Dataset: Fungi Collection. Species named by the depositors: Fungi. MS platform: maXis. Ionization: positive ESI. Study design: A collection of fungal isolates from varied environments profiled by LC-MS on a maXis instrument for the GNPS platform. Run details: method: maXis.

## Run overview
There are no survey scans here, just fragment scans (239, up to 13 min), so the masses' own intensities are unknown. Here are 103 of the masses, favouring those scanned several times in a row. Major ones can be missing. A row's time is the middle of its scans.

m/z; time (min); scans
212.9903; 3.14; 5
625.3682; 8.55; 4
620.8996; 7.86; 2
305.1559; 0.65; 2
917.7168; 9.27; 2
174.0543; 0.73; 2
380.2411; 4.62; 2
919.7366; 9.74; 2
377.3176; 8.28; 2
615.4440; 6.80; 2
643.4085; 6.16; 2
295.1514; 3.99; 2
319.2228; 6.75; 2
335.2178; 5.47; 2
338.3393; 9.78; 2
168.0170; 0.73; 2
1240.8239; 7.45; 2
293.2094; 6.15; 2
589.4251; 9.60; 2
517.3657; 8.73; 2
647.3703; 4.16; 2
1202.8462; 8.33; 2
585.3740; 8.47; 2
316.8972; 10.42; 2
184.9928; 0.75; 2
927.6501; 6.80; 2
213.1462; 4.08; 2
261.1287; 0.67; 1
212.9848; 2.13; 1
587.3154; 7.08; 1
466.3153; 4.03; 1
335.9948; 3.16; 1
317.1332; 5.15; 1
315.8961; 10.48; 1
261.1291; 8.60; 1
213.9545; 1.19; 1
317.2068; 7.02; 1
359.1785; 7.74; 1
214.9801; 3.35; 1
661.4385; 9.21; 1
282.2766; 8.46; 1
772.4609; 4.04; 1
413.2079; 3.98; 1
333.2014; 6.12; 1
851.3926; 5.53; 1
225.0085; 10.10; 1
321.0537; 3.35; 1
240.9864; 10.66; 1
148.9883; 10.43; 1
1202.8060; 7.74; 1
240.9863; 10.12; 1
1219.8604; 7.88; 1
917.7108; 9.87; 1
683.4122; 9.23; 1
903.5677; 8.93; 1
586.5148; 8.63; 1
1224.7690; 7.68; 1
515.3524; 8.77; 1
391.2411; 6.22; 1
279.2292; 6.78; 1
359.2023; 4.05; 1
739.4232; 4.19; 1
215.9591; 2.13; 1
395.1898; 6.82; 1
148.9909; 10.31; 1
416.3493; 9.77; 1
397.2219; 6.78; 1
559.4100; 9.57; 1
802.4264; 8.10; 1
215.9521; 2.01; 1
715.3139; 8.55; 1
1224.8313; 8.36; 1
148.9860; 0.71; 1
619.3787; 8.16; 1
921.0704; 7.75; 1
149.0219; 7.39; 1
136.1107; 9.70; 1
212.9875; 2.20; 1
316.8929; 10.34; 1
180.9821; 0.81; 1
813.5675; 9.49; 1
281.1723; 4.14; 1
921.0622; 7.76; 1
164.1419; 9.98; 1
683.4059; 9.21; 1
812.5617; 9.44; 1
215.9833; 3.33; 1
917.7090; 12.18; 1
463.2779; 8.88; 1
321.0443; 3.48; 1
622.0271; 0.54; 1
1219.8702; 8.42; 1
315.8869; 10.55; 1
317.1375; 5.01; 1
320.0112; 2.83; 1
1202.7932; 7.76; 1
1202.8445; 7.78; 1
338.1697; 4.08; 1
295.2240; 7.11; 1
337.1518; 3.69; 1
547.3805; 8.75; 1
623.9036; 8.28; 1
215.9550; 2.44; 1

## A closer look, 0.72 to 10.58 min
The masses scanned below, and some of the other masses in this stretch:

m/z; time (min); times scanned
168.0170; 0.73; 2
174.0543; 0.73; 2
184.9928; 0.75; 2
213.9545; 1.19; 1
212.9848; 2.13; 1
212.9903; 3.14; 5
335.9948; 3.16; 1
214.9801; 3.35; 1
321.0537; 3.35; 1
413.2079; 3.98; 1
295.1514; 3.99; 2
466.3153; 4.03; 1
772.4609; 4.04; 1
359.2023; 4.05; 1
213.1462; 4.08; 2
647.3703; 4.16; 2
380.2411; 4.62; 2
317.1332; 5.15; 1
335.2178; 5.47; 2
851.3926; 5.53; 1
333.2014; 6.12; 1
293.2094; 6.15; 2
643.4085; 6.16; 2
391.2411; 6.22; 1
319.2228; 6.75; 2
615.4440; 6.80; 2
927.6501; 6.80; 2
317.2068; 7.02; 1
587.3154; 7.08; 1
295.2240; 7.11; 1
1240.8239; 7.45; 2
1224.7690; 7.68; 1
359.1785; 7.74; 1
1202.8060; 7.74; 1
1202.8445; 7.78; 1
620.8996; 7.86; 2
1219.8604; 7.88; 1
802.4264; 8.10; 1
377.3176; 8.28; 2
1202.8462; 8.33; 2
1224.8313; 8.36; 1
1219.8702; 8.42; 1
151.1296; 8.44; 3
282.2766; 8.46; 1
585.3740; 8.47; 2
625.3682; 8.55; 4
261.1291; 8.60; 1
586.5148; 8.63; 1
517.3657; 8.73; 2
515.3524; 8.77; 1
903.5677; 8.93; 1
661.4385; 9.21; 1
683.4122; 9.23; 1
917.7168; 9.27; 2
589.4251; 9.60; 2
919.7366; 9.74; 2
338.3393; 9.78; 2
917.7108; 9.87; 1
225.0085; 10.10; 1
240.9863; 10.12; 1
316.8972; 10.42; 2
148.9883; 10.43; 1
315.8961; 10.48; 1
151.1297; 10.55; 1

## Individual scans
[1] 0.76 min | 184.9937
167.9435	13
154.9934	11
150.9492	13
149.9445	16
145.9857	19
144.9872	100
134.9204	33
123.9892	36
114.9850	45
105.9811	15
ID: Reads as inorganic or metal-containing ion.

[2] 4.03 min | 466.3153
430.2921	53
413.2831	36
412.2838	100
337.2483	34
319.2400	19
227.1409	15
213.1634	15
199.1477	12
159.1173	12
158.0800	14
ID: glycocholic acid, CC(CCC(=O)NCC(=O)O)C1CCC2C3C(O)CC4CC(O)CCC4(C)C3CC(O)C12C or a close isomer (C26H43NO6, [M+H]+).
Fragment ions: m/z 430.2921 C26H40NO4+ (2 H2O lost); m/z 412.2838 C26H38NO3+ (3 H2O lost); m/z 319.2400 C24H31+; m/z 227.1409 C16H19O+; m/z 213.1634 C16H21+; m/z 199.1477 C15H19+; m/z 159.1173 C12H15+; m/z 158.0800 C7H12NO3+
Chance of each structure for C26H43NO6 [M+H]+: 0.43 glycocholic acid, CC(CCC(=O)NCC(=O)O)C1CCC2C3C(O)CC4CC(O)CCC4(C)C3CC(O)C12C; 0.57 something else

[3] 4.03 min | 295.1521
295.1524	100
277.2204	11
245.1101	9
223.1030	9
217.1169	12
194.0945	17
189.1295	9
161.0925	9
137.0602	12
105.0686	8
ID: Best ion formula, uncertain: C16H23O5+. This spectrum alone may not be enough to confirm it.

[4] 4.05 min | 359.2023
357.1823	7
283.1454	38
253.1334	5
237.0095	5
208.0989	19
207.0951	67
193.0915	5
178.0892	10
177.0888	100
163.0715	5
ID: Ion formula C14H27N6O5+; adduct and structure open.
Fragment ions: m/z 193.0915 C5H13N4O4+; m/z 177.0888 C7H9N6+

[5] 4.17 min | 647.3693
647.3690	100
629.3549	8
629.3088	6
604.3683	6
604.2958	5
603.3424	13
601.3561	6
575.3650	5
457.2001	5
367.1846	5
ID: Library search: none. Formula candidates: C38H51N2O7+, score 0.13. Losses from the precursor: H2O to 629.3549, HNCO to 604.3683.

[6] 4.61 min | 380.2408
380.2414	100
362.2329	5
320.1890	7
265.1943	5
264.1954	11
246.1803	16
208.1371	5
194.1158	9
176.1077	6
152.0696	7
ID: Best ion formula, uncertain: C21H34NO5+.
Fragment ions: m/z 380.2414 precursor; m/z 362.2329 C21H32NO4+ (H2O lost); m/z 265.1943 C20H25+; m/z 264.1954 C16H26NO2+; m/z 194.1158 C11H16NO2+; m/z 176.1077 C11H14NO+; m/z 152.0696 C8H10NO2+

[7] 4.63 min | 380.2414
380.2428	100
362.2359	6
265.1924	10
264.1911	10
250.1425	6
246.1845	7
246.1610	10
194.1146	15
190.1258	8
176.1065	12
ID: Best ion formula, uncertain: C21H34NO5+.
Fragment ions: m/z 380.2428 precursor; m/z 362.2359 C21H32NO4+ (H2O lost); m/z 265.1924 C20H25+; m/z 250.1425 C14H20NO3+; m/z 246.1845 C16H24NO+; m/z 176.1065 C11H14NO+

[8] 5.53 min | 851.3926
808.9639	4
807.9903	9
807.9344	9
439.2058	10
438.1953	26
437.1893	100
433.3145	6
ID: Best ion formula, uncertain: C48H60NaO12+.
Fragment ions: m/z 433.3145 C23H45O7+

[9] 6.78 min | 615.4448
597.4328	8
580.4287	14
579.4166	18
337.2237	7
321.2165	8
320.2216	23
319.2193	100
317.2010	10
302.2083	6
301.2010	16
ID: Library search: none. Formula candidates: C35H59N4O5+, score 0.18.

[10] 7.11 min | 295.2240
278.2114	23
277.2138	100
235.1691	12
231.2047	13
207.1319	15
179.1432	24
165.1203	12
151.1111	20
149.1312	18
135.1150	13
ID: A weak lead: FA 18:3;O, C18H30O3, [M+H]+.
Fragment ions: m/z 277.2138 C18H29O2+ (H2O lost); m/z 235.1691 C15H23O2+ (C3H8O lost); m/z 179.1432 C12H19O+; m/z 151.1111 C10H15O+; m/z 149.1312 C11H17+; m/z 135.1150 C10H15+

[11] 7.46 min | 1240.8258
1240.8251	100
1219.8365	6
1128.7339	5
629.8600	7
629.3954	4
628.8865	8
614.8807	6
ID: Best ion formula, uncertain: C62H111N11NaO13+.

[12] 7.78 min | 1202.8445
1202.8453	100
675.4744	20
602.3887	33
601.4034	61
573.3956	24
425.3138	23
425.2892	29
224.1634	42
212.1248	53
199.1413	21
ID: C62H112N11O12+; most likely C62H111N11O12 as [M+H]+. No structure assigned.
Chance of each structure for C62H111N11O12 [M+H]+: 0.05 CC=CCC(C)C(O)C1NC(=O)C(C(C)C)N(C)C(=O)C(CC(C)C)N(C)C(=O)C(CC(C)C)N(C)C(=O)C(C)NC(=O)C(C)NC(=O)C(CC(C)C)N(C)C(=O)C(C(C)C)NC(=O)C(CC(C)C)N(C)C(=O)CN(C)C(=O)C(C(C)C)NC1=O; 0.04 CC=CCC(C)C(O)C1C(=O)NC(CC)C(=O)N(C)CC(=O)N(C)C(C(C)CC)C(=O)NC(C(C)C)C(=O)N(C)C(CC(C)C)C(=O)NC(C)C(=O)NC(C)C(=O)N(C)C(CC(C)C)C(=O)N(C)C(CC(C)C)C(=O)N(C)C(C(C)C)C(=O)N1C; 0.03 CCC=CCC(C)C(O)C1C(=O)NC(C)C(=O)N(C)CC(=O)N(C)C(CC(C)C)C(=O)NC(C(C)C)C(=O)N(C)C(CC(C)C)C(=O)NC(C)C(=O)NC(C)C(=O)N(C)C(CC(C)C)C(=O)N(C)C(CC(C)C)C(=O)N(C)C(C(C)C)C(=O)N1C; 0.03 CC=CCC(C)C(OC)C1C(=O)NC(C)C(=O)N(C)CC(=O)N(C)C(CC(C)C)C(=O)NC(C(C)C)C(=O)N(C)C(CC(C)C)C(=O)NC(C)C(=O)NC(C)C(=O)N(C)C(CC(C)C)C(=O)N(C)C(CC(C)C)C(=O)N(C)C(C(C)C)C(=O)N1C; 0.85 something else

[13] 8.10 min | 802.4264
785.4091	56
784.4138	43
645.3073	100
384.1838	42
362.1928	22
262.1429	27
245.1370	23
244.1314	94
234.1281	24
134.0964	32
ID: Best ion formula, uncertain: C46H56N7O6+.
Fragment ions: m/z 785.4091 C46H53N6O6+ (NH3 lost); m/z 784.4138 C46H54N7O5+ (H2O lost); m/z 134.0964 C9H12N+

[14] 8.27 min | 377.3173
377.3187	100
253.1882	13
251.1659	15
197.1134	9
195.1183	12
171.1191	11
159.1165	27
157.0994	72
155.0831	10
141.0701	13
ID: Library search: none. Formula candidates: C23H41N2O2+, score 0.15.

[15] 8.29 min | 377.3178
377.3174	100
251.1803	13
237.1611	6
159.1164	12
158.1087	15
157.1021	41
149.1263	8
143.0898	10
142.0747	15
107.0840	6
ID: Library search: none. Formula candidates: C23H41N2O2+, score 0.13.

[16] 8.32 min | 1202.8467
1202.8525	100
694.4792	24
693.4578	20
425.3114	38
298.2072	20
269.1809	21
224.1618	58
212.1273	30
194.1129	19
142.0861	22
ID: C62H112N11O12+; most likely C62H111N11O12 as [M+H]+. No structure assigned.
Fragment ions: m/z 1202.8525 precursor; m/z 142.0861 C7H12NO2+
Chance of each structure for C62H111N11O12 [M+H]+: 0.07 CC=CCC(C)C(O)C1C(=O)NC(CC)C(=O)N(C)CC(=O)N(C)C(C(C)CC)C(=O)NC(C(C)C)C(=O)N(C)C(CC(C)C)C(=O)NC(C)C(=O)NC(C)C(=O)N(C)C(CC(C)C)C(=O)N(C)C(CC(C)C)C(=O)N(C)C(C(C)C)C(=O)N1C; 0.07 CCC1NC(=O)C(C(C)C(C)CC=O)N(C)C(=O)C(C(C)C)N(C)C(=O)C(CC(C)C)N(C)C(=O)C(CC(C)C)N(C)C(=O)C(C)NC(=O)C(C)NC(=O)C(CC(C)C)N(C)C(=O)C(C(C)C)NC(=O)C(CC(C)C)N(C)C(=O)C(C)N(C)C1=O; 0.05 CC=CCC(C)C(O)C1C(=O)NC(CC)C(=O)N(C)CC(=O)N(C)C(C(C)C)C(=O)NC(CC(C)C)C(=O)N(C)C(CC(C)C)C(=O)NC(C)C(=O)NC(C)C(=O)N(C)C(CC(C)C)C(=O)N(C)C(CC(C)C)C(=O)N(C)C(C(C)C)C(=O)N1C; 0.05 CC=CCC(C)C(O)C1C(=O)NC(CC)C(=O)N(C)CC(=O)N(C)C(CCCC)C(=O)NC(C(C)C)C(=O)N(C)C(CC(C)C)C(=O)NC(C)C(=O)NC(C)C(=O)N(C)C(CC(C)C)C(=O)N(C)C(CC(C)C)C(=O)N(C)C(C(C)C)C(=O)N1C; 0.76 something else

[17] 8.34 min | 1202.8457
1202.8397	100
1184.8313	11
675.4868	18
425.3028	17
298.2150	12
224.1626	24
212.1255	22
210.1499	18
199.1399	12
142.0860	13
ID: C62H112N11O12+; most likely C62H111N11O12 as [M+H]+. No structure assigned.
Fragment ions: m/z 1202.8397 precursor; m/z 1184.8313 C62H110N11O11+ (H2O lost); m/z 210.1499 C12H20NO2+; m/z 142.0860 C7H12NO2+
Chance of each structure for C62H111N11O12 [M+H]+: 0.08 Isocyclosporin A, CC=CCC(C)C1OC(=O)C(C(C)C)N(C)C(=O)C(CC(C)C)N(C)C(=O)C(CC(C)C)N(C)C(=O)C(C)NC(=O)C(C)NC(=O)C(CC(C)C)N(C)C(=O)C(C(C)C)NC(=O)C(CC(C)C)N(C)C(=O)CN(C)C(=O)C(CC)NC(=O)C1NC; 0.05 CC=CCC(C)C(O)C1C(=O)NC(CC)C(=O)N(C)CC(=O)N(C)C(CC(C)C)C(=O)NC(C(C)C)C(=O)N(C)C(CC(C)C)C(=O)NC(C)C(=O)N(C)CC(=O)N(C)C(CC(C)C)C(=O)N(C)C(CC(C)C)C(=O)N(C)C(C(C)C)C(=O)N1C; 0.05 CCC1NC(=O)C(C(C)C(C)CC=O)N(C)C(=O)C(C(C)C)N(C)C(=O)C(CC(C)C)N(C)C(=O)C(CC(C)C)N(C)C(=O)C(C)NC(=O)C(C)NC(=O)C(CC(C)C)N(C)C(=O)C(C(C)C)NC(=O)C(CC(C)C)N(C)C(=O)C(C)N(C)C1=O; 0.04 CC=CCC(C)C(O)C1C(=O)NC(CC)C(=O)N(C)CC(=O)N(C)C(C(C)CC)C(=O)NC(C(C)C)C(=O)N(C)C(CC(C)C)C(=O)NC(C)C(=O)NC(C)C(=O)N(C)C(CC(C)C)C(=O)N(C)C(CC(C)C)C(=O)N(C)C(C(C)C)C(=O)N1C; 0.78 something else

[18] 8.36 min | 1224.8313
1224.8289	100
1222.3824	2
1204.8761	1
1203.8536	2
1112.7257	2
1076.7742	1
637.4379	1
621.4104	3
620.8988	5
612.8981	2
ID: Elutes with scan 16, and the two masses fit one molecule, C62H111N11O12, as [M+H]+ there and [M+Na]+ here. So this ion is probably C62H111N11NaO12+.

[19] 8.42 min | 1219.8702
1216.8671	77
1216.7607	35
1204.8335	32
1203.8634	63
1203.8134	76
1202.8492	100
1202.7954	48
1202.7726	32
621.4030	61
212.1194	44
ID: C62H115N12O12+; most likely C62H111N11O12 as [M+NH4]+. No structure assigned. Much of the strong signal is not assigned to this ion.

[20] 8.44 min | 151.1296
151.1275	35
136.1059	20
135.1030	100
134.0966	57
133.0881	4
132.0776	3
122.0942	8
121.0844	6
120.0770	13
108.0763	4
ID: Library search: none. Formula: undetermined.

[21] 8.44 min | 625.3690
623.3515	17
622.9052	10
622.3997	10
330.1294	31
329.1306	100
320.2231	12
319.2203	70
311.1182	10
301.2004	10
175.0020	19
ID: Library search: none. Formula candidates: C30H58O11P+, score 0.11.

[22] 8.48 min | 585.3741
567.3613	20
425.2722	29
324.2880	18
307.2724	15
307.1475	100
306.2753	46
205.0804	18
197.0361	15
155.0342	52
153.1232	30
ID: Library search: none. Formula: undetermined. Losses from the precursor: H2O to 567.3613.

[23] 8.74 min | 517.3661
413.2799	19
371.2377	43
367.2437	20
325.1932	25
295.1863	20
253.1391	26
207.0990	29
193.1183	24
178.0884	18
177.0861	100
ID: Best ion formula, uncertain: C24H49N6O6+.
Fragment ions: m/z 371.2377 C16H31N6O4+; m/z 295.1863 C12H27N2O6+; m/z 177.0861 C6H13N2O4+
Chance of each structure for C24H48N6O6 [M+H]+: 0.16 CCCCOCN(COC)c1nc(N(COC)COCCCC)nc(N(COC)COCCCC)n1; 0.84 something else

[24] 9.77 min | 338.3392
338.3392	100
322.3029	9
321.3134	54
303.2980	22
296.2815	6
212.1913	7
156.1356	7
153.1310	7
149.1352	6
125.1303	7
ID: A weak lead: FA 22:1 amide, C22H43NO, [M+H]+.

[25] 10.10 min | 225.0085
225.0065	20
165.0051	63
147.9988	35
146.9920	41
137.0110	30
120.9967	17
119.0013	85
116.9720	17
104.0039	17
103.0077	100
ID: Best ion formula, uncertain: C7H10KN2O2S+. This spectrum alone may not be enough to confirm it.
Fragment ions: m/z 165.0051 C5H6KN2O2+ (C2H4S lost); m/z 137.0110 C4H6KN2O+ (C3H4OS lost); m/z 119.0013 C4H4KN2+

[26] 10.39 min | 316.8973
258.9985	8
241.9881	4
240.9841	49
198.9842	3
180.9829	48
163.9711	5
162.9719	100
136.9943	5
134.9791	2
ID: Reads as inorganic or metal-containing ion.

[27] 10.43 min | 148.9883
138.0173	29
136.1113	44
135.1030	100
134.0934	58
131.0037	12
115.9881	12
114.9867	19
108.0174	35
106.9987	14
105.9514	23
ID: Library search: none. Formula: undetermined.

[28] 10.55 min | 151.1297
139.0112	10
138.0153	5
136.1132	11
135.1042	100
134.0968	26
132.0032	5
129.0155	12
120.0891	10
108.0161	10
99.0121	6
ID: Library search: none. Formula: undetermined.

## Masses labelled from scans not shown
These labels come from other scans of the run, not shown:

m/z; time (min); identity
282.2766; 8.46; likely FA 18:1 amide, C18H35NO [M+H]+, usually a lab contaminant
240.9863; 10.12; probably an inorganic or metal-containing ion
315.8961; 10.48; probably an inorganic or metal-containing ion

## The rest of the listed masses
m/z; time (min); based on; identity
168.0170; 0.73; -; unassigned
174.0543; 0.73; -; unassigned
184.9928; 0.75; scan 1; probably an inorganic or metal-containing ion
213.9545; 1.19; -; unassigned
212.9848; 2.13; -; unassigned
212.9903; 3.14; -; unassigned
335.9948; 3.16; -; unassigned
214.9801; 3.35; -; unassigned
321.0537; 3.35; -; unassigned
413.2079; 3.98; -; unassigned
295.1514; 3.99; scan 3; tentatively C16H23O5+
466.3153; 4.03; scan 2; glycocholic acid or an isomer, C26H43NO6 [M+H]+
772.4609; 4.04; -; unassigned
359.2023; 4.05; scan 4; C14H27N6O5+
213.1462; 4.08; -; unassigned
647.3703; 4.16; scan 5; unassigned
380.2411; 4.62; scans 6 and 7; tentatively C21H34NO5+
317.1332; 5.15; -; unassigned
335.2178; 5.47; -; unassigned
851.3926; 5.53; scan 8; tentatively C48H60NaO12+
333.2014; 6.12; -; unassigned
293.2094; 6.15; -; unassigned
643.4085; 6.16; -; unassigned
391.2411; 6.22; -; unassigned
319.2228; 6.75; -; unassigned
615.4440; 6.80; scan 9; unassigned
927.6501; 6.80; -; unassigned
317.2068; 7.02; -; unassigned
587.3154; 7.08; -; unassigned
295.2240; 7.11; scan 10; tentatively FA 18:3;O, C18H30O3 [M+H]+
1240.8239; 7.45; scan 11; tentatively C62H111N11NaO13+
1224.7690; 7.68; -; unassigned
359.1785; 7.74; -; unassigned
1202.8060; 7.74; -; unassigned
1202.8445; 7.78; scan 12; probably C62H111N11O12 [M+H]+
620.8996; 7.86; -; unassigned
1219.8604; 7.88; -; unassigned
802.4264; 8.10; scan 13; tentatively C46H56N7O6+
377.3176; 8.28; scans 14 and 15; unassigned
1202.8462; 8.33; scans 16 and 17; probably C62H111N11O12 [M+H]+
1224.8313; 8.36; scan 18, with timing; probably [M+Na]+ of the molecule that gives 1202.8462 (C62H111N11O12)
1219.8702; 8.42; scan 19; probably C62H111N11O12 [M+NH4]+ (the spectrum may be mixed)
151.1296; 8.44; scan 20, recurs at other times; unassigned (perhaps background, or a peak's tail)
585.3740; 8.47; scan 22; unassigned
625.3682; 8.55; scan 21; unassigned
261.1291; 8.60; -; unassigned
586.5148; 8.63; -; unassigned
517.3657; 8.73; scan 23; tentatively C24H49N6O6+
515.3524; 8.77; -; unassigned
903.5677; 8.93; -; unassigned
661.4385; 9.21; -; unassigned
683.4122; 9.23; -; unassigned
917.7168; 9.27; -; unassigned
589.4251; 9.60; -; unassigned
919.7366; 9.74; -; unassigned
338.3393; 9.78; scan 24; tentatively FA 22:1 amide, C22H43NO [M+H]+, usually a lab contaminant
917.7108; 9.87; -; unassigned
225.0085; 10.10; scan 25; tentatively C7H10KN2O2S+
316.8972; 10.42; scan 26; probably an inorganic or metal-containing ion
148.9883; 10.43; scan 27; unassigned
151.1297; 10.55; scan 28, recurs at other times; unassigned (perhaps background, or a peak's tail)

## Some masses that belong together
- At 8.33 min, 2 masses probably come from one molecule, C62H111N11O12: 1202.8462 [M+H]+ and 1224.8313 [M+Na]+.